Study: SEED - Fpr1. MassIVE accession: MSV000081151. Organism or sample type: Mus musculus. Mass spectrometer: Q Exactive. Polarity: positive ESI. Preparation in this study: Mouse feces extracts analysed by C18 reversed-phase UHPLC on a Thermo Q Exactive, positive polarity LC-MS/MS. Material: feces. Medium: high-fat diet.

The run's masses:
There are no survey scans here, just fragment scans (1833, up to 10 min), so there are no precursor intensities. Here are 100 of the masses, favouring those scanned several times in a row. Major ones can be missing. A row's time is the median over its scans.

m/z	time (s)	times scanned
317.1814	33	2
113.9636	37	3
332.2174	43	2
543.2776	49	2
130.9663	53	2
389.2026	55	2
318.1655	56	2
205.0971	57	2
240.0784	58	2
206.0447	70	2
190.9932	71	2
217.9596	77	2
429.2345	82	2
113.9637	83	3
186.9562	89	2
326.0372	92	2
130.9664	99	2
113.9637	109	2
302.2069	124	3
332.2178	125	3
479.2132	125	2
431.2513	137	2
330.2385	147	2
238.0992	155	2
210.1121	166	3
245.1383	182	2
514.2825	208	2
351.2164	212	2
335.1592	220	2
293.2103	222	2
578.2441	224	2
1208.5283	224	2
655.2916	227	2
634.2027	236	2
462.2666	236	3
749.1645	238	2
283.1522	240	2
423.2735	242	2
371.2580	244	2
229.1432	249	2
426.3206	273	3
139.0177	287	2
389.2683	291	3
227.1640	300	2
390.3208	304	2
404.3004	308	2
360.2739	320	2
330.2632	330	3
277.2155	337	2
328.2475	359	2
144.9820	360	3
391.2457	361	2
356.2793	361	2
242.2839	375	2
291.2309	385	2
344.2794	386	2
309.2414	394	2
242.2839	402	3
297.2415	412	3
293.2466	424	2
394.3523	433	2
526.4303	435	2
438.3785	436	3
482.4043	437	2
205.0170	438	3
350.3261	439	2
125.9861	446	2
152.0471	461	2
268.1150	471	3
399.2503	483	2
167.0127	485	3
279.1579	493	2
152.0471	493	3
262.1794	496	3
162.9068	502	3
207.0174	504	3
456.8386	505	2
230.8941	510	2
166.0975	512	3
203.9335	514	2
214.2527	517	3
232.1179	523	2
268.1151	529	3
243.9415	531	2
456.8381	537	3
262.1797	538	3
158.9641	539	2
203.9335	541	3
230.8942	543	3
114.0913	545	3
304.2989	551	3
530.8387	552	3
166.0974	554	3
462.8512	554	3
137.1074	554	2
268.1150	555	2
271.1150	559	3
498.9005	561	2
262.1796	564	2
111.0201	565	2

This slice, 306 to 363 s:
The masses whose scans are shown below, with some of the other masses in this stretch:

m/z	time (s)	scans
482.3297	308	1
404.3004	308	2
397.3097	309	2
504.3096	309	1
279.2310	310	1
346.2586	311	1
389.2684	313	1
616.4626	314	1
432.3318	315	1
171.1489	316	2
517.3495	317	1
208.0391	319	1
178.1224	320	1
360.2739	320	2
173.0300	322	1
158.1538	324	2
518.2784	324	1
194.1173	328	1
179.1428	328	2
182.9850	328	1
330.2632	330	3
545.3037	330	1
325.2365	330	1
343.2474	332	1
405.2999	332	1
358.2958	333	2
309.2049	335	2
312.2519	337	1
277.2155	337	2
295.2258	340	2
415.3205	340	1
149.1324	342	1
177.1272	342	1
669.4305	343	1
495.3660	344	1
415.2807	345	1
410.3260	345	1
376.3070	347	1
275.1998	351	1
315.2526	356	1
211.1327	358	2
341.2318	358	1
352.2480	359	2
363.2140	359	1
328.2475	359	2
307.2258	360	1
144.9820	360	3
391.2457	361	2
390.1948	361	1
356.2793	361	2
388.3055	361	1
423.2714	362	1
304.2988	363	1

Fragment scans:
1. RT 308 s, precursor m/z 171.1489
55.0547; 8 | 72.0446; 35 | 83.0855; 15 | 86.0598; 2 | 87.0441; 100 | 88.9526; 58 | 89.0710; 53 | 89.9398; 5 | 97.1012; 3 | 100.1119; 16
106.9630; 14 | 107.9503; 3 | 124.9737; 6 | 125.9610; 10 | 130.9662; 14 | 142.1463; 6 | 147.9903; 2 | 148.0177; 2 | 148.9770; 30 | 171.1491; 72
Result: Likely formula C9H18N2O ([M+H]+, ion C9H19N2O+). Much of the strong signal is not assigned to this ion.

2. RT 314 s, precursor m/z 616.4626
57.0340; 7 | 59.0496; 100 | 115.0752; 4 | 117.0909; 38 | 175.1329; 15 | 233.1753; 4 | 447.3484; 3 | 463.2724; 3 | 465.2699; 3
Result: Peaks explained: 117.0909 C6H13O2+, 59.0496 C3H7O+. [M+NH4]+ of C30H62O11, probably PPG (10), CC(O)COC(C)COC(C)COC(C)COC(C)COC(C)COC(C)COC(C)COC(C)COC(C)CO. Estimated probability 0.81. Likely class: Organooxygen compounds.
Chance of each structure for C30H62O11 [M+NH4]+: PPG (10), CC(O)COC(C)COC(C)COC(C)COC(C)COC(C)COC(C)COC(C)COC(C)COC(C)CO 0.81; CC(O)COC(C)COC(C)COC(C)COC(C)COCC(C)OCC(C)OCC(C)OCC(C)OCC(C)O 0.06; not listed 0.13

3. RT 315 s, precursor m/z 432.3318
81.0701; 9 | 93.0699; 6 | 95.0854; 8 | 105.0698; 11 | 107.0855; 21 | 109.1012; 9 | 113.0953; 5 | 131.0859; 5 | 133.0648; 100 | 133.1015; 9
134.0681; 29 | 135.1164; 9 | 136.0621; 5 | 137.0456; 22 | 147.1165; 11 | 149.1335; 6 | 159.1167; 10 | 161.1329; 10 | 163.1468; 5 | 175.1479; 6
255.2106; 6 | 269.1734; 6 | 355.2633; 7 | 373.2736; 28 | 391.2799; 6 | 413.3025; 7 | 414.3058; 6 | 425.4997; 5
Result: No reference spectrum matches. Ranked ion formulas (unconfirmed): C23H46NO6+ 0.27. By mass alone: 159.1167 C12H15+, 147.1165 C11H15+, 137.0456 C5H5N4O+, 107.0855 C8H11+, 105.0698 C8H9+.

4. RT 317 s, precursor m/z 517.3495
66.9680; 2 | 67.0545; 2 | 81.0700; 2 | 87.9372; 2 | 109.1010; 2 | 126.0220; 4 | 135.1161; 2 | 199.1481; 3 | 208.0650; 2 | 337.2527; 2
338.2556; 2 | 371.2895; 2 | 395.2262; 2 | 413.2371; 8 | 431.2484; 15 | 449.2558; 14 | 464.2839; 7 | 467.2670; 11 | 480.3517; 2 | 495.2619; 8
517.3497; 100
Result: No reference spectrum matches. No confident formula. By mass alone: 109.1010 C8H13+, 81.0700 C6H9+, 67.0545 C5H7+.

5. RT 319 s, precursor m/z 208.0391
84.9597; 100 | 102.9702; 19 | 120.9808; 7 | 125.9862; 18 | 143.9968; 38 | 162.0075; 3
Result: Reads as calcium adduct ion (CaC7H10N3O2+). Estimated probability 0.80.

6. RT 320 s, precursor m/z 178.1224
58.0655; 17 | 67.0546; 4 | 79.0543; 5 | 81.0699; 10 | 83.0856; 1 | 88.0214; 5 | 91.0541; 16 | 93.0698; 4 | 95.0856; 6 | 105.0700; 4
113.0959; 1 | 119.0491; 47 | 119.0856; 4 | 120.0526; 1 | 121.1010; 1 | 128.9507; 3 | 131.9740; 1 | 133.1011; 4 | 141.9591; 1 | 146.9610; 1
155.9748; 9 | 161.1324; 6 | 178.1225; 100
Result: Likely formula C11H16NO ([M]+, ion C11H16NO+). Estimated probability 0.89.
Chance of each structure for C11H16NO [M]+: (2-formylphenyl)methyl-trimethylazanium, C[N+](C)(C)Cc1ccccc1C=O 0.45; trimethyl(phenacyl)azanium, C[N+](C)(C)CC(=O)c1ccccc1 0.18; (3-formylphenyl)methyl-trimethylazanium, C[N+](C)(C)Cc1cccc(C=O)c1 0.14; (4-formylphenyl)methyl-trimethylazanium, C[N+](C)(C)Cc1ccc(C=O)cc1 0.08; not listed 0.15

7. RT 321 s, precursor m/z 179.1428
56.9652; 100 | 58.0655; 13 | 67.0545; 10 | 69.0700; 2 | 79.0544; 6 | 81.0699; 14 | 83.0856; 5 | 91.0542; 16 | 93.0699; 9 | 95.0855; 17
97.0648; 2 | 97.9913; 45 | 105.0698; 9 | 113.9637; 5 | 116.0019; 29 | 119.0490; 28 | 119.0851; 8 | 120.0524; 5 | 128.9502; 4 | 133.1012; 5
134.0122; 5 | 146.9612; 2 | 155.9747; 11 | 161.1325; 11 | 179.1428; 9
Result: Fragments: 95.0855 C7H11+, 91.0542 C7H7+, 81.0699 C6H9+. Composition C12H19O+; not identified further. Much of the strong signal is not assigned to this ion.

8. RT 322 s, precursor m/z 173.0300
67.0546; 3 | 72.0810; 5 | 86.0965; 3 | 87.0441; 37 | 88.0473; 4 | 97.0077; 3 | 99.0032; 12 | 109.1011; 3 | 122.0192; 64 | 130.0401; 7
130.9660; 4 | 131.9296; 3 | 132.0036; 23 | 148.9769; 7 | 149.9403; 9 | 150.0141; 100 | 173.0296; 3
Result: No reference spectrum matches. No confident formula.

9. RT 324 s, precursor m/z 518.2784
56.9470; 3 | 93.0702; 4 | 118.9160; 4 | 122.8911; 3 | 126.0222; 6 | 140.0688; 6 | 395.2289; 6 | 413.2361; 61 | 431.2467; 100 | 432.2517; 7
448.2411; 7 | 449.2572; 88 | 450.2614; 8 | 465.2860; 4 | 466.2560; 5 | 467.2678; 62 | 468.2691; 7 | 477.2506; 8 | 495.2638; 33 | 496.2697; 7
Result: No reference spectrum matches. Ranked ion formulas (unconfirmed): C25H44NO8S+ 0.11.

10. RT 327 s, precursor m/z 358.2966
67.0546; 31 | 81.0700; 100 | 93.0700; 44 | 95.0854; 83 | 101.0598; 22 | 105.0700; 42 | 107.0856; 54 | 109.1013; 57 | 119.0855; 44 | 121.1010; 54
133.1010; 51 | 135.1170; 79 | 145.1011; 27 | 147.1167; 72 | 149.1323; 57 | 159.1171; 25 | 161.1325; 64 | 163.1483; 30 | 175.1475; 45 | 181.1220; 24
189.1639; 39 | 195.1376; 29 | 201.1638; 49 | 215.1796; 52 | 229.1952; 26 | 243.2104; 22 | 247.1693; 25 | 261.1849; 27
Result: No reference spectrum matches. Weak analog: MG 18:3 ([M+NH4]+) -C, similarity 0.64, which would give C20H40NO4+. No confident formula. By mass alone: 147.1167 C11H15+, 135.1170 C10H15+, 109.1013 C8H13+, 95.0854 C7H11+, 81.0700 C6H9+.

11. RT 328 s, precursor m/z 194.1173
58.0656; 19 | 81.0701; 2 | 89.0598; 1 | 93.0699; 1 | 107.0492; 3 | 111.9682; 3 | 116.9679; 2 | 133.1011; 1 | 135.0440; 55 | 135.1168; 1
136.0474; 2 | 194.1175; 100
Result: Tentatively (4-carboxyphenyl)methyl-trimethylazanium, C[N+](C)(C)Cc1ccc(C(=O)O)cc1 (C11H16NO2, [M]+). Estimated probability 0.57.
Chance of each structure for C11H16NO2 [M]+: (4-carboxyphenyl)methyl-trimethylazanium, C[N+](C)(C)Cc1ccc(C(=O)O)cc1 0.57; (3-carboxyphenyl)methyl-trimethylazanium, C[N+](C)(C)Cc1cccc(C(=O)O)c1 0.06; not listed 0.37

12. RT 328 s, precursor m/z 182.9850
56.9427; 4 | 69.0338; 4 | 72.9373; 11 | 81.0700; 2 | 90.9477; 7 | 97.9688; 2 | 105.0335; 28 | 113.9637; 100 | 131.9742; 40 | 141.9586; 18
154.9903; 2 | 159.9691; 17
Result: Likely inorganic or metal-containing ion. Estimated probability 0.80.

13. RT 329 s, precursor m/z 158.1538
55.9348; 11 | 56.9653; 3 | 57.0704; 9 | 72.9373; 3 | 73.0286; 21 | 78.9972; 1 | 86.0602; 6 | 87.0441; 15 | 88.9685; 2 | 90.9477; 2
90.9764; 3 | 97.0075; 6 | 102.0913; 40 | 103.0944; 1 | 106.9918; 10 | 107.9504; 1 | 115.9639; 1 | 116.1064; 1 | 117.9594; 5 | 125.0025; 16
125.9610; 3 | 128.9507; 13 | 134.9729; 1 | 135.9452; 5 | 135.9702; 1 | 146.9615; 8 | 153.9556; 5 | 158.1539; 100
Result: Fragment formulas: 102.0913 C5H12NO+, 86.0602 C4H8NO+, 57.0704 C4H9+. Likely formula C9H19NO ([M+H]+, ion C9H20NO+).

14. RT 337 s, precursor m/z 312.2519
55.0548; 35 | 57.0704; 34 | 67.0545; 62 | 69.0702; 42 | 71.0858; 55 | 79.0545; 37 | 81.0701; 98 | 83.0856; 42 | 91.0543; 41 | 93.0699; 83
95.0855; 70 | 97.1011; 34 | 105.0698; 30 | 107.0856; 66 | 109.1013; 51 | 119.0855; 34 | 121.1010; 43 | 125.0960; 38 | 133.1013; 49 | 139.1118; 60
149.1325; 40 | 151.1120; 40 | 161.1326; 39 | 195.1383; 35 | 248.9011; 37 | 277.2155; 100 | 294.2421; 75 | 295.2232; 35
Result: Composition C18H34NO3+; not identified further. Estimated probability 1.00.

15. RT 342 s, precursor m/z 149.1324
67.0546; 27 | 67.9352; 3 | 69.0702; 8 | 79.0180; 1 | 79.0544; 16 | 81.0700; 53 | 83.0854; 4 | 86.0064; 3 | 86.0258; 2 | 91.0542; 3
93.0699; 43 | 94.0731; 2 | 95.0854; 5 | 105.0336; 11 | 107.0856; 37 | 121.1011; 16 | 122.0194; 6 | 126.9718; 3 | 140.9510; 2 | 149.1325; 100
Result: Composition C11H17+; not identified further. Estimated probability 1.00.

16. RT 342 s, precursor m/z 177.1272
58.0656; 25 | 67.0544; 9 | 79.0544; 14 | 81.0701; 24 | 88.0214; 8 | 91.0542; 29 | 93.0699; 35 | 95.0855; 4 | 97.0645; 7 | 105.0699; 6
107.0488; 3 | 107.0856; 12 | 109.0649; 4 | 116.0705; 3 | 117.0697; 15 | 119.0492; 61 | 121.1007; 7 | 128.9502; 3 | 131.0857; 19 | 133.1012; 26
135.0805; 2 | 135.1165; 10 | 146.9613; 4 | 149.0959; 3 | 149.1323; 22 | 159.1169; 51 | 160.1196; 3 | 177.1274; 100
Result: Composition C12H17O+; not identified further. Estimated probability 1.00.

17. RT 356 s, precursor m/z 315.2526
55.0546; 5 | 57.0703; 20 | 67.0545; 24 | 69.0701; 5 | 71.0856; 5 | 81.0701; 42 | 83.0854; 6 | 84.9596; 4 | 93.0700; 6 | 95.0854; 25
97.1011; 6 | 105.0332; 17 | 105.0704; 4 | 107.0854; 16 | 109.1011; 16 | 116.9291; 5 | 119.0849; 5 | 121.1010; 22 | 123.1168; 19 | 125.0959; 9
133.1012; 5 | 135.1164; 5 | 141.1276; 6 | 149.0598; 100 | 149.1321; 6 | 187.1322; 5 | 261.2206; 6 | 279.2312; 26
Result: Assigned product ions: 279.2312 C18H31O2+, 121.1010 C9H13+, 95.0854 C7H11+, 81.0701 C6H9+, 67.0545 C5H7+, 57.0703 C4H9+. C18H34O4, [M+H]+: FA 18:1;O2 or an isomer (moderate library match). Could also be 8-hydroxy-8-(3-octyloxiran-2-yl)octanoic acid. Compound class: fatty acid.

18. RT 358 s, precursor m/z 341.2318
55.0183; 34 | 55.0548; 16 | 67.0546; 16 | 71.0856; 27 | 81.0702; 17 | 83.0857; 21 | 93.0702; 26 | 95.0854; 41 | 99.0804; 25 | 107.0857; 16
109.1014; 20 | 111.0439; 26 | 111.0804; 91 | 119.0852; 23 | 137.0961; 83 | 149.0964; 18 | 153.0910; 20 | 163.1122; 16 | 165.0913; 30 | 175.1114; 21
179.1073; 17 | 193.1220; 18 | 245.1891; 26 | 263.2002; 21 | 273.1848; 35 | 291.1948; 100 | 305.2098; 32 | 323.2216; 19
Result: Composition C19H33O5+; not identified further. Estimated probability 0.99.

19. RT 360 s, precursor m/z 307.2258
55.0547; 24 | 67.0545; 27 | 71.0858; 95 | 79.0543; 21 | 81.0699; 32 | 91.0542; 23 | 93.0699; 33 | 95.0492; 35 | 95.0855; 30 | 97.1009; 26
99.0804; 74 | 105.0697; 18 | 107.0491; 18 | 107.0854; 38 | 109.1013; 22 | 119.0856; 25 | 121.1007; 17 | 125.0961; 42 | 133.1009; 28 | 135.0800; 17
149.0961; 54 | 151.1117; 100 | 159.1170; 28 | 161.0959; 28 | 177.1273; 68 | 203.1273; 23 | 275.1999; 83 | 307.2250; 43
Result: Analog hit: FA 18:3;O2 | [M+H-H2O]+ | delta +14.0157 | +CH2. That gives C19H31O3+. The link is tentative.

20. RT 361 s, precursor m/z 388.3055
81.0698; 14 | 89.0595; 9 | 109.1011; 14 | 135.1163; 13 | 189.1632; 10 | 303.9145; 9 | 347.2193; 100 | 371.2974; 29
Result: Composition C21H42NO5+; not identified further. A better scan would help confirm this. Much of the strong signal is not assigned to this ion.

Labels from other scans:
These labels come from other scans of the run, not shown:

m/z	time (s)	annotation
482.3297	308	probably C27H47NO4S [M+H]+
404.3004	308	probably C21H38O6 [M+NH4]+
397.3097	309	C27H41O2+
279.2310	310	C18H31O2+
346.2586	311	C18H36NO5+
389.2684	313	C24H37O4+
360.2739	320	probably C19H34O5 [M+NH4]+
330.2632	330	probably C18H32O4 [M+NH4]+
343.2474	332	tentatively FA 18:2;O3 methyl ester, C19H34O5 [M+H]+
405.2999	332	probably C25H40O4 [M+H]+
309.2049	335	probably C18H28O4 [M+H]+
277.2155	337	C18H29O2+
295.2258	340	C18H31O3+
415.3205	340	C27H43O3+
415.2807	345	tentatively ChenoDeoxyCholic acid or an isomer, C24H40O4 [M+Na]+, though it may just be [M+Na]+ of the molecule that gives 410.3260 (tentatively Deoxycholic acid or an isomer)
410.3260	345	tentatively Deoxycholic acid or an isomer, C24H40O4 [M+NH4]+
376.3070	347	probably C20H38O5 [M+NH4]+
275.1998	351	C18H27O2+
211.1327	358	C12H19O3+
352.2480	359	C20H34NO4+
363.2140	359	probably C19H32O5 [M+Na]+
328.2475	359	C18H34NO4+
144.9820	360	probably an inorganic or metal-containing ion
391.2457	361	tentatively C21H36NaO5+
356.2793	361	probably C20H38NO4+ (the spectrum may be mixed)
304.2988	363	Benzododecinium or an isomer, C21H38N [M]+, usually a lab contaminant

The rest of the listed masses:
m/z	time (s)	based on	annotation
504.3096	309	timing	probably [M+Na]+ of the molecule that gives 482.3297 (C27H47NO4S)
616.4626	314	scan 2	likely PPG (10), C30H62O11 [M+NH4]+, usually a lab contaminant
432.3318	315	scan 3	no label
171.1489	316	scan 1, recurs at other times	probably C9H18N2O [M+H]+ (the spectrum may be mixed) (perhaps background, or a peak's tail)
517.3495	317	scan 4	no label
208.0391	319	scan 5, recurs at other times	probably a calcium adduct ion (perhaps background, or a peak's tail)
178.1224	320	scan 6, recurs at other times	probably C11H16NO [M]+ (perhaps background, or a peak's tail)
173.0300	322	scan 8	no label
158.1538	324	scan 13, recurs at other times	probably C9H19NO [M+H]+ (perhaps background, or a peak's tail)
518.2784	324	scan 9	no label
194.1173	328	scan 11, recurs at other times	tentatively (4-carboxyphenyl)methyl-trimethylazanium, C11H16NO2 [M]+, usually a lab contaminant (perhaps background, or a peak's tail)
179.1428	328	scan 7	probably C12H19O+ (the spectrum may be mixed)
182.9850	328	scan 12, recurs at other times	probably an inorganic or metal-containing ion (perhaps background, or a peak's tail)
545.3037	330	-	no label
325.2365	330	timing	probably [M+H-H2O]+ of the molecule that gives 343.2474 (tentatively FA 18:2;O3 methyl ester)
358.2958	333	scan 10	no label
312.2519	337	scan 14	C18H34NO3+
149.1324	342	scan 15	C11H17+
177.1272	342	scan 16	C12H17O+
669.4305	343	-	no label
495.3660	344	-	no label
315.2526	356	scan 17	tentatively FA 18:1;O2 or an isomer, C18H34O4 [M+H]+
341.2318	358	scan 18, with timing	probably [M+H]+ of the molecule that gives 363.2140 (C19H32O5)
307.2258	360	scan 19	C19H31O3+
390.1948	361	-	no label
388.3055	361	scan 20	probably C21H42NO5+ (the spectrum may be mixed)
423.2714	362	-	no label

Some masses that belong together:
- At 308 s, 2 masses probably come from one molecule, C27H47NO4S: 482.3297 [M+H]+ and 504.3096 [M+Na]+.
- At 332 s, 2 masses probably come from one molecule, tentatively FA 18:2;O3 methyl ester (C19H34O5): 343.2474 [M+H]+ and 325.2365 [M+H-H2O]+.
- At 359 s, 2 masses probably come from one molecule, C19H32O5: 363.2140 [M+Na]+ and 341.2318 [M+H]+.